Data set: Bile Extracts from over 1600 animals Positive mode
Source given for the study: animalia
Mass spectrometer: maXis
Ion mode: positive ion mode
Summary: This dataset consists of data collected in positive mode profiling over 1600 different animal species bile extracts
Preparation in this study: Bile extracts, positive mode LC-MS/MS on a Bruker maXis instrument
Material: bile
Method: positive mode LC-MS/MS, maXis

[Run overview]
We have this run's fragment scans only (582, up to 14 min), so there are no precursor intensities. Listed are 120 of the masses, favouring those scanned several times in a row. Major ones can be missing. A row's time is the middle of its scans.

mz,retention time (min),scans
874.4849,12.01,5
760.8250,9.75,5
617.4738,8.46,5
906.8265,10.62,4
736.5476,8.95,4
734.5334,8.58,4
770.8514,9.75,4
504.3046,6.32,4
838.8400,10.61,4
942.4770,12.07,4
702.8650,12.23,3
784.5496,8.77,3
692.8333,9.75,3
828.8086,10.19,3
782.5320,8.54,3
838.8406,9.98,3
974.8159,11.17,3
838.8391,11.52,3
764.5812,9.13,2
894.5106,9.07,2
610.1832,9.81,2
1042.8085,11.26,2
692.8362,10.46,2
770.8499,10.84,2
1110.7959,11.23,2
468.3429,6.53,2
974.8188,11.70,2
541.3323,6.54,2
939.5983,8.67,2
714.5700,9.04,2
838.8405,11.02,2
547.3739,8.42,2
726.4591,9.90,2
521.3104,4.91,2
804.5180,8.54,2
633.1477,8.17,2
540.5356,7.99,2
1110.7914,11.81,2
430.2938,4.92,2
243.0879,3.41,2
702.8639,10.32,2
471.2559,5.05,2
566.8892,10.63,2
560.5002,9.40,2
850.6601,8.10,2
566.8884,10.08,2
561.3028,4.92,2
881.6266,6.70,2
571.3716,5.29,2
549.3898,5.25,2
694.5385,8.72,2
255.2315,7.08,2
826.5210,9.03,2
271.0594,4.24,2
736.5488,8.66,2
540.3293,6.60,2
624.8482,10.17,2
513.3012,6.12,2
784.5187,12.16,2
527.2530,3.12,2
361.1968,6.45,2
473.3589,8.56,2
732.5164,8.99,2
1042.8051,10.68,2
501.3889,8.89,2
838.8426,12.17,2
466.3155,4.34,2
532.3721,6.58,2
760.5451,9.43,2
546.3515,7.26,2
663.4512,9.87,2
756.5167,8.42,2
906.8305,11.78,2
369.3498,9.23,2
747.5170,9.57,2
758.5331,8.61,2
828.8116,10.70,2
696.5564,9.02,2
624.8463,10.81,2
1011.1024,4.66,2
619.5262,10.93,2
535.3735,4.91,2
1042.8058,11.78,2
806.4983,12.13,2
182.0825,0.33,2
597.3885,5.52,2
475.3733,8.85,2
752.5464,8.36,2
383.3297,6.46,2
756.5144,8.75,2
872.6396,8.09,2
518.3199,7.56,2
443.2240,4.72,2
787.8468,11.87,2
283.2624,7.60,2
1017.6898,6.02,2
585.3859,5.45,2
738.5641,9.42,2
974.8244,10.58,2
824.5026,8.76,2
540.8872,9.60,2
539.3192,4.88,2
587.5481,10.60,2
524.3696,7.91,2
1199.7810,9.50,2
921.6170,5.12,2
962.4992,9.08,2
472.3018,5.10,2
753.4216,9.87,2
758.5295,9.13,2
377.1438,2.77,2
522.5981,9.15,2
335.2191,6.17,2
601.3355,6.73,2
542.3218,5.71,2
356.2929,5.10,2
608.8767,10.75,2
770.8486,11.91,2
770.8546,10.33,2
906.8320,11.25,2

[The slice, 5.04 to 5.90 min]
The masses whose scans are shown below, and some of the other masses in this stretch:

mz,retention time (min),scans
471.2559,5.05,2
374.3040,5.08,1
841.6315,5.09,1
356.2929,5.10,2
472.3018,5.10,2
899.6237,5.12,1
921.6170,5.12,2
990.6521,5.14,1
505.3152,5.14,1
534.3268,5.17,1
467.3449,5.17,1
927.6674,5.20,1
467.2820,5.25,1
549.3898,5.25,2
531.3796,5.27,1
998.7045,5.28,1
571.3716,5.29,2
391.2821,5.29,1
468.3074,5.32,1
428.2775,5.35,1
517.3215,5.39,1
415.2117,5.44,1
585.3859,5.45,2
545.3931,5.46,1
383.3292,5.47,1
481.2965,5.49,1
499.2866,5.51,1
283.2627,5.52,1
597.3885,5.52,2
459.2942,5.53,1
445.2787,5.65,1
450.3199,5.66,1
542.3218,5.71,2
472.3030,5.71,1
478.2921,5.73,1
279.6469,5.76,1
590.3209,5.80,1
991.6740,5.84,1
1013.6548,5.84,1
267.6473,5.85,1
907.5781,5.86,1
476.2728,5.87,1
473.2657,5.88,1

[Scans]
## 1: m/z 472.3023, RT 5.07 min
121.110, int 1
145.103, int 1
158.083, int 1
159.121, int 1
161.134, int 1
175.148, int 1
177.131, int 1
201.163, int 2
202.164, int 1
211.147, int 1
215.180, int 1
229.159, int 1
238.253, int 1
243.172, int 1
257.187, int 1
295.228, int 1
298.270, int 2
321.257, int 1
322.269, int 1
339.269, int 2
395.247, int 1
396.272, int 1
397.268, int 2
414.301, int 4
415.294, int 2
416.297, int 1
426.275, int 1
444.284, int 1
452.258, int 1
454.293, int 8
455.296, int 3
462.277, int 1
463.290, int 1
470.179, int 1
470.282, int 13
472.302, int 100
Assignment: Neutral losses: H2O to 454.293. C26H43NNaO5+; most likely C26H43NO5 as [M+Na]+. No structure assigned.

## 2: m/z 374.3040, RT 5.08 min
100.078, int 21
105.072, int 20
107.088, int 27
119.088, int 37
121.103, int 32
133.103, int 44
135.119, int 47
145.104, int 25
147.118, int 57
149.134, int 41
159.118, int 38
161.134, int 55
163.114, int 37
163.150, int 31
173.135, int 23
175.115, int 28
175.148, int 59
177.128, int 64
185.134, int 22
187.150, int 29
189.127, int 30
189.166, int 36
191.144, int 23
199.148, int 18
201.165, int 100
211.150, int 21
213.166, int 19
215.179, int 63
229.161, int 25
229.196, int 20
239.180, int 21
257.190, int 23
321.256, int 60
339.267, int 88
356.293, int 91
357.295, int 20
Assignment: Ion formula probably C24H40NO2+.

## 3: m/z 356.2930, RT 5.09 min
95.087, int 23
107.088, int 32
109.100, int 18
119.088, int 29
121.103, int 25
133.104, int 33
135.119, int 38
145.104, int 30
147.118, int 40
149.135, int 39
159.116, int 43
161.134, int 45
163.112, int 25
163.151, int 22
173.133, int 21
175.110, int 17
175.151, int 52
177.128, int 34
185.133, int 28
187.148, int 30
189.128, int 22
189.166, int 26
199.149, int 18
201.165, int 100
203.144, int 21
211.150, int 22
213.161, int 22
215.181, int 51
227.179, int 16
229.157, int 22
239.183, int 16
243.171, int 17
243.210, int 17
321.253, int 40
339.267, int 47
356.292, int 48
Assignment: Ion formula probably C24H38NO+. (p = 0.69).
Structure candidates for C24H41NO3 [M+H-2H2O]+, most likely first:
CC(CCC(N)=O)C1CCC2C3C(O)CC4CC(O)CCC4(C)C3CCC12C, p=23%
CC(CCC(N)=O)C1CCC2C3CC(O)C4CC(O)CCC4(C)C3CCC12C (in silico), p=7%
other, p=70%

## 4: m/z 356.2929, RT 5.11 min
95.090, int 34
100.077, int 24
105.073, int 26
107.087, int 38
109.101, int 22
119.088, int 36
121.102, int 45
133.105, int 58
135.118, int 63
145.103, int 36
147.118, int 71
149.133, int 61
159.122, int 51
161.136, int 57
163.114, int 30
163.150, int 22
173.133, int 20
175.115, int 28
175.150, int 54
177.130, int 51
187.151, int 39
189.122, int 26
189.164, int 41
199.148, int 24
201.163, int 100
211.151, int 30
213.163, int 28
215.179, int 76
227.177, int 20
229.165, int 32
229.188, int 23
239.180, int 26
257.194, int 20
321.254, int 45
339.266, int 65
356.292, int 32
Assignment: Ion formula probably C24H38NO+.

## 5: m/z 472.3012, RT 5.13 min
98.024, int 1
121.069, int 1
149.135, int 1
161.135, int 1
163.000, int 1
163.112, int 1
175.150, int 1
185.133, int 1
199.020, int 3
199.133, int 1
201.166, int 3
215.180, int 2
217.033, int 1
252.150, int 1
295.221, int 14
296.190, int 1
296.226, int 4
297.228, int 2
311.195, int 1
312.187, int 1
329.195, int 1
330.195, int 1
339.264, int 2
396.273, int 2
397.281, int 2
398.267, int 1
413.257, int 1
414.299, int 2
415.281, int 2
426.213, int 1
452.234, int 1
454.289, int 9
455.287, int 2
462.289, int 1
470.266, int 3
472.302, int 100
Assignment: The ion is C26H43NNaO5+. A better scan would help confirm this.

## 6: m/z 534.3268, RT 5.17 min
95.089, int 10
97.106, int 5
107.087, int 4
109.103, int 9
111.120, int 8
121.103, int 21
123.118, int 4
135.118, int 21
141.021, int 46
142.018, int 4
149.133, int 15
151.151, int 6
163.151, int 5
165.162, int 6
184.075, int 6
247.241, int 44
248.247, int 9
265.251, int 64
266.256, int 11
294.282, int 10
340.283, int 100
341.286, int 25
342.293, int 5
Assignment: Ion formula probably C26H48NO10+.

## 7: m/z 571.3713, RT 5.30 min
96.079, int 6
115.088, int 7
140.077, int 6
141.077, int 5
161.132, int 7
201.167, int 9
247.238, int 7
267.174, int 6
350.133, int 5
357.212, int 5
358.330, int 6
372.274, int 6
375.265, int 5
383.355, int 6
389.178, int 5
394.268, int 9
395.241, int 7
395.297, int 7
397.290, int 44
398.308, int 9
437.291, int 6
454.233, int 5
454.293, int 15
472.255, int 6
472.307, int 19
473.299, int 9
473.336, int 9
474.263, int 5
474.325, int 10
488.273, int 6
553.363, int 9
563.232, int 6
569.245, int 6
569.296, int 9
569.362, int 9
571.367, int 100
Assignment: Neutral losses: H2O to 553.363. Fragments with one fitting formula: 141.077 C5H9N4O+, 115.088 C5H11N2O+. Tentative formulas, best first: C26H56N2O9P+, score 0.29; C31H52N2NaO6+, score 0.20. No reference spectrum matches.

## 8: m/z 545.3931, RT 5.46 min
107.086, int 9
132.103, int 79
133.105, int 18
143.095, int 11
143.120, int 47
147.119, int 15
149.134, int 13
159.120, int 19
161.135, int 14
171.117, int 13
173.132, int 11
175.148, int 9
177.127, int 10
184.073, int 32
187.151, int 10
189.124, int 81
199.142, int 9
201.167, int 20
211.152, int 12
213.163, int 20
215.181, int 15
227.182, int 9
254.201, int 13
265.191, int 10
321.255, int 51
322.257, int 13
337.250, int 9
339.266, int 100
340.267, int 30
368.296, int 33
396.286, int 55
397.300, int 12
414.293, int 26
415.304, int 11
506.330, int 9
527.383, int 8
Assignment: Fragments with one fitting formula: 171.117 C13H15+, 149.134 C11H17+, 147.119 C11H15+, 132.103 C6H14NO2+, 107.086 C8H11+. No confident formula. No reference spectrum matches.

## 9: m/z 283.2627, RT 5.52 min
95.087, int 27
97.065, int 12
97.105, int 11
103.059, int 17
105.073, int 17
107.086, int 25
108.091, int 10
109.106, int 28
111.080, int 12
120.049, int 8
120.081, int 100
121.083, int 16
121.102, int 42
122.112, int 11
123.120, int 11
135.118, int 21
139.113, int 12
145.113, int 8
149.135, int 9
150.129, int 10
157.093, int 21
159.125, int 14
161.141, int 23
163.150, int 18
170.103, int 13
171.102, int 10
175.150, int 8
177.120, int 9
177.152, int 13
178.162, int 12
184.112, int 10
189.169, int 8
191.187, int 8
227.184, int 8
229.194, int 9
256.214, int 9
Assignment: Fragments with one fitting formula: 95.087 C7H11+. No confident formula. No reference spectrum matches.

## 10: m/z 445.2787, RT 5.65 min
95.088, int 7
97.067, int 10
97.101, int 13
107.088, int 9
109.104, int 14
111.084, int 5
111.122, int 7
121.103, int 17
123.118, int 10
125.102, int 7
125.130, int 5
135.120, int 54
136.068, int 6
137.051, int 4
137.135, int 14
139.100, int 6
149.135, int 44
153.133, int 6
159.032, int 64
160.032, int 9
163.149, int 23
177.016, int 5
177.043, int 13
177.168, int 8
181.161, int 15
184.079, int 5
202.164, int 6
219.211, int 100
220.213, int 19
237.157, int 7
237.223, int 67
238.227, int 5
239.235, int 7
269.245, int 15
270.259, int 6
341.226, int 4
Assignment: The ion is C23H41O8+. Some main peaks are unassigned, so the spectrum may be mixed.

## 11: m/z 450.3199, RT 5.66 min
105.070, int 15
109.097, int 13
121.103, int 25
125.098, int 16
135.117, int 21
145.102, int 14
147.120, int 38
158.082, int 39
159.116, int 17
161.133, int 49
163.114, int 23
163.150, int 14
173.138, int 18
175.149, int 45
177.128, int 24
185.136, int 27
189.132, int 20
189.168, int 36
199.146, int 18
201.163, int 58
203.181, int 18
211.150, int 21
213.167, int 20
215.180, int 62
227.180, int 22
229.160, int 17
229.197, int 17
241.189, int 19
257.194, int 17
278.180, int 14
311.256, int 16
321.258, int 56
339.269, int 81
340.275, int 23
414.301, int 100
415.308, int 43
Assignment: Formula C26H43NO5, ion [M+H]+. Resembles Glycoursodeoxycholic acid (CC(CCC(=O)NCC(=O)O)C1CCC2C3C(O)CC4CC(O)CCC4(C)C3CCC12C) but not peak for peak; possibly an isomer. Alternative with the same formula: glycodeoxycholic acid (CC(CCC(=O)NCC(=O)O)C1CCC2C3CCC4CC(O)CCC4(C)C3CC(O)C12C).

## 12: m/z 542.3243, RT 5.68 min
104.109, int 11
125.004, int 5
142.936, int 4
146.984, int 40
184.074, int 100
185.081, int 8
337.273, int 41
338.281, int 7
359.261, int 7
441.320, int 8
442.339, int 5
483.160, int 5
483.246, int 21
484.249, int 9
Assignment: Ion formula probably C26H50NNaO7P+. (p = 0.87)

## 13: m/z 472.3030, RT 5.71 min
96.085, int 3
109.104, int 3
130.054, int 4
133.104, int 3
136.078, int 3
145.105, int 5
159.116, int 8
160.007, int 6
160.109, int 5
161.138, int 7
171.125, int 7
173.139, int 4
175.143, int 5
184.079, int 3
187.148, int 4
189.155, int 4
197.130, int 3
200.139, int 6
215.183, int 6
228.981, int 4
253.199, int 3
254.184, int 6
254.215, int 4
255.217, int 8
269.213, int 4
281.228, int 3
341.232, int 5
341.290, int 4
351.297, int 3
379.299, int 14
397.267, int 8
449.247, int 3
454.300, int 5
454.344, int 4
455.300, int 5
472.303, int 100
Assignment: Comes out with scan 11, and together they fit one molecule, C26H43NO5, as [M+H]+ there and [M+Na]+ here. The ion is then C26H43NNaO5+.

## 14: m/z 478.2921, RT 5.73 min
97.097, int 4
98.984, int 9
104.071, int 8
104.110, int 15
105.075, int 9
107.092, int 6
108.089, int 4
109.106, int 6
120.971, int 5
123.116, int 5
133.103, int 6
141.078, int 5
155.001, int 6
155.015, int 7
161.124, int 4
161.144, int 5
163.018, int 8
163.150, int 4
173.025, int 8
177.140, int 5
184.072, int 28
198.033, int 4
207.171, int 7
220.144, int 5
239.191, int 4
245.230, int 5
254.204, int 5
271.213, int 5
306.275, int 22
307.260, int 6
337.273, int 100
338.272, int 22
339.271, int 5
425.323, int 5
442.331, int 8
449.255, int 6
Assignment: The ion is C23H45NO7P+.

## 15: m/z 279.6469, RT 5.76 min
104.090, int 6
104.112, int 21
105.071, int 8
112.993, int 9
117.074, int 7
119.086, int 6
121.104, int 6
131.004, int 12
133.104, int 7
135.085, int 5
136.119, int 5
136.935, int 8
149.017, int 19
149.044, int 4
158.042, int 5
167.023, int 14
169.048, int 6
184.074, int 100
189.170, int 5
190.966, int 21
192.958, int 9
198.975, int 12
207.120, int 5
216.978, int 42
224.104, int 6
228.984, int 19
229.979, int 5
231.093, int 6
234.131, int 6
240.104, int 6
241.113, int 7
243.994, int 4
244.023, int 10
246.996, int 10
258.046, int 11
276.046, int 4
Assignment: No confident formula. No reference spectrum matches.

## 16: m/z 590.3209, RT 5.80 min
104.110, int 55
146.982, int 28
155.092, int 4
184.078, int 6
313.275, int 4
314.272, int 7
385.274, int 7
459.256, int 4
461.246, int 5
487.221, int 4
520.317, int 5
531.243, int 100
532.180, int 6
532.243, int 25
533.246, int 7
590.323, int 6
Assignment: Ion formula probably C30H50NNaO7P+.

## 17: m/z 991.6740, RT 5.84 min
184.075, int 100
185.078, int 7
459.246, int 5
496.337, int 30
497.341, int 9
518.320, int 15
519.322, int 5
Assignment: The ion is C48H101N2O14P2+. (p = 0.98) Likely class: Glycerophospholipids.

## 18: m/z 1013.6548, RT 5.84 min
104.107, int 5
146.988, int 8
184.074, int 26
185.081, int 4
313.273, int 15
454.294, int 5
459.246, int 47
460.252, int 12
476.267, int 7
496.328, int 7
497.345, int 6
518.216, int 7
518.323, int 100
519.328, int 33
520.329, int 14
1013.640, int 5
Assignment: The ion is C48H100N2NaO14P2+. (p = 0.99)

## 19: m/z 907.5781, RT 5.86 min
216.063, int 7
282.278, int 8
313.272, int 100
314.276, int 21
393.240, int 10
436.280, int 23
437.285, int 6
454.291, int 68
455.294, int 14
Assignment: The ion is C42H89N2O14P2+.

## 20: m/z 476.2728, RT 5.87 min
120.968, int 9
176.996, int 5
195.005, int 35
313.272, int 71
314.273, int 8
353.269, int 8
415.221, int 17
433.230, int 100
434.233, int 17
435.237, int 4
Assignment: A weak lead: LPE 16:0, C21H44NO7P, [M+Na]+.

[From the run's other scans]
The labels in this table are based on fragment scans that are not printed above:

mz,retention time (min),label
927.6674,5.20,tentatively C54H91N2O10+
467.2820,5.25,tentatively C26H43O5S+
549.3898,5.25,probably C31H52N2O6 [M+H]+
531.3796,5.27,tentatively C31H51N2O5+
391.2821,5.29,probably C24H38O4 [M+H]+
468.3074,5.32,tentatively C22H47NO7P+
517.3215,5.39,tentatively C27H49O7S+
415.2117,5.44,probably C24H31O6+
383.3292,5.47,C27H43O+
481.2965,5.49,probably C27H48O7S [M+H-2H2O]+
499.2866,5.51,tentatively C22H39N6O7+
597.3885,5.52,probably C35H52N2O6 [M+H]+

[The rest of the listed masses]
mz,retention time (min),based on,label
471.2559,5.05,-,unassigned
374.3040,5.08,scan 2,tentatively C24H40NO2+
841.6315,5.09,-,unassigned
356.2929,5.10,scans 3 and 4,tentatively C24H38NO+
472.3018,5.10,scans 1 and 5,probably C26H43NO5 [M+Na]+
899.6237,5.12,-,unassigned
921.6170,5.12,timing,probably [2M+Na]+ of the molecule that gives 472.3018 (C26H43NO5)
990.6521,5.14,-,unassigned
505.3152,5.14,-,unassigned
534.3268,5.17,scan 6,tentatively C26H48NO10+
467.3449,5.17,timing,probably [M+NH4]+ of the molecule that gives 472.3018 (C26H43NO5)
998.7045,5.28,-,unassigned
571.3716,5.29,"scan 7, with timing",probably [M+Na]+ of the molecule that gives 549.3898 (C31H52N2O6)
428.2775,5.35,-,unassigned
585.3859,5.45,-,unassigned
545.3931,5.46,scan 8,unassigned
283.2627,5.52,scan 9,unassigned
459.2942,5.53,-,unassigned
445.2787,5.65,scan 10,probably C23H41O8+ (the spectrum may be mixed)
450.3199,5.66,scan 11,"tentatively Glycoursodeoxycholic acid or an isomer, C26H43NO5 [M+H]+"
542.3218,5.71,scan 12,tentatively C26H50NNaO7P+
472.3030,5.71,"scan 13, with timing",probably [M+Na]+ of the molecule that gives 450.3199 (tentatively Glycoursodeoxycholic acid or an isomer)
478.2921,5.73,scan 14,probably C23H45NO7P+
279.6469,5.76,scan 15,unassigned
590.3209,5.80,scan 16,tentatively C30H50NNaO7P+
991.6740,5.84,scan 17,C48H101N2O14P2+
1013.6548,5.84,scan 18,C48H100N2NaO14P2+
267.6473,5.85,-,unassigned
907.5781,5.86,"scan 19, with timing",probably [2M+H]+ of the molecule that gives 476.2728 (tentatively LPE 16:0)
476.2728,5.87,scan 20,"tentatively LPE 16:0, C21H44NO7P [M+Na]+"
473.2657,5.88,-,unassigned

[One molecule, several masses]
- At 5.10 min, 3 masses probably come from one molecule, C26H43NO5: 472.3018 [M+Na]+, 467.3449 [M+NH4]+ and 921.6170 [2M+Na]+.
- At 5.25 min, 2 masses probably come from one molecule, C31H52N2O6: 549.3898 [M+H]+ and 571.3716 [M+Na]+.
- At 5.66 min, 2 masses probably come from one molecule, tentatively Glycoursodeoxycholic acid or an isomer (C26H43NO5): 450.3199 [M+H]+ and 472.3030 [M+Na]+.
- At 5.87 min, 2 masses probably come from one molecule, tentatively LPE 16:0 (C21H44NO7P): 476.2728 [M+Na]+ and 907.5781 [2M+H]+.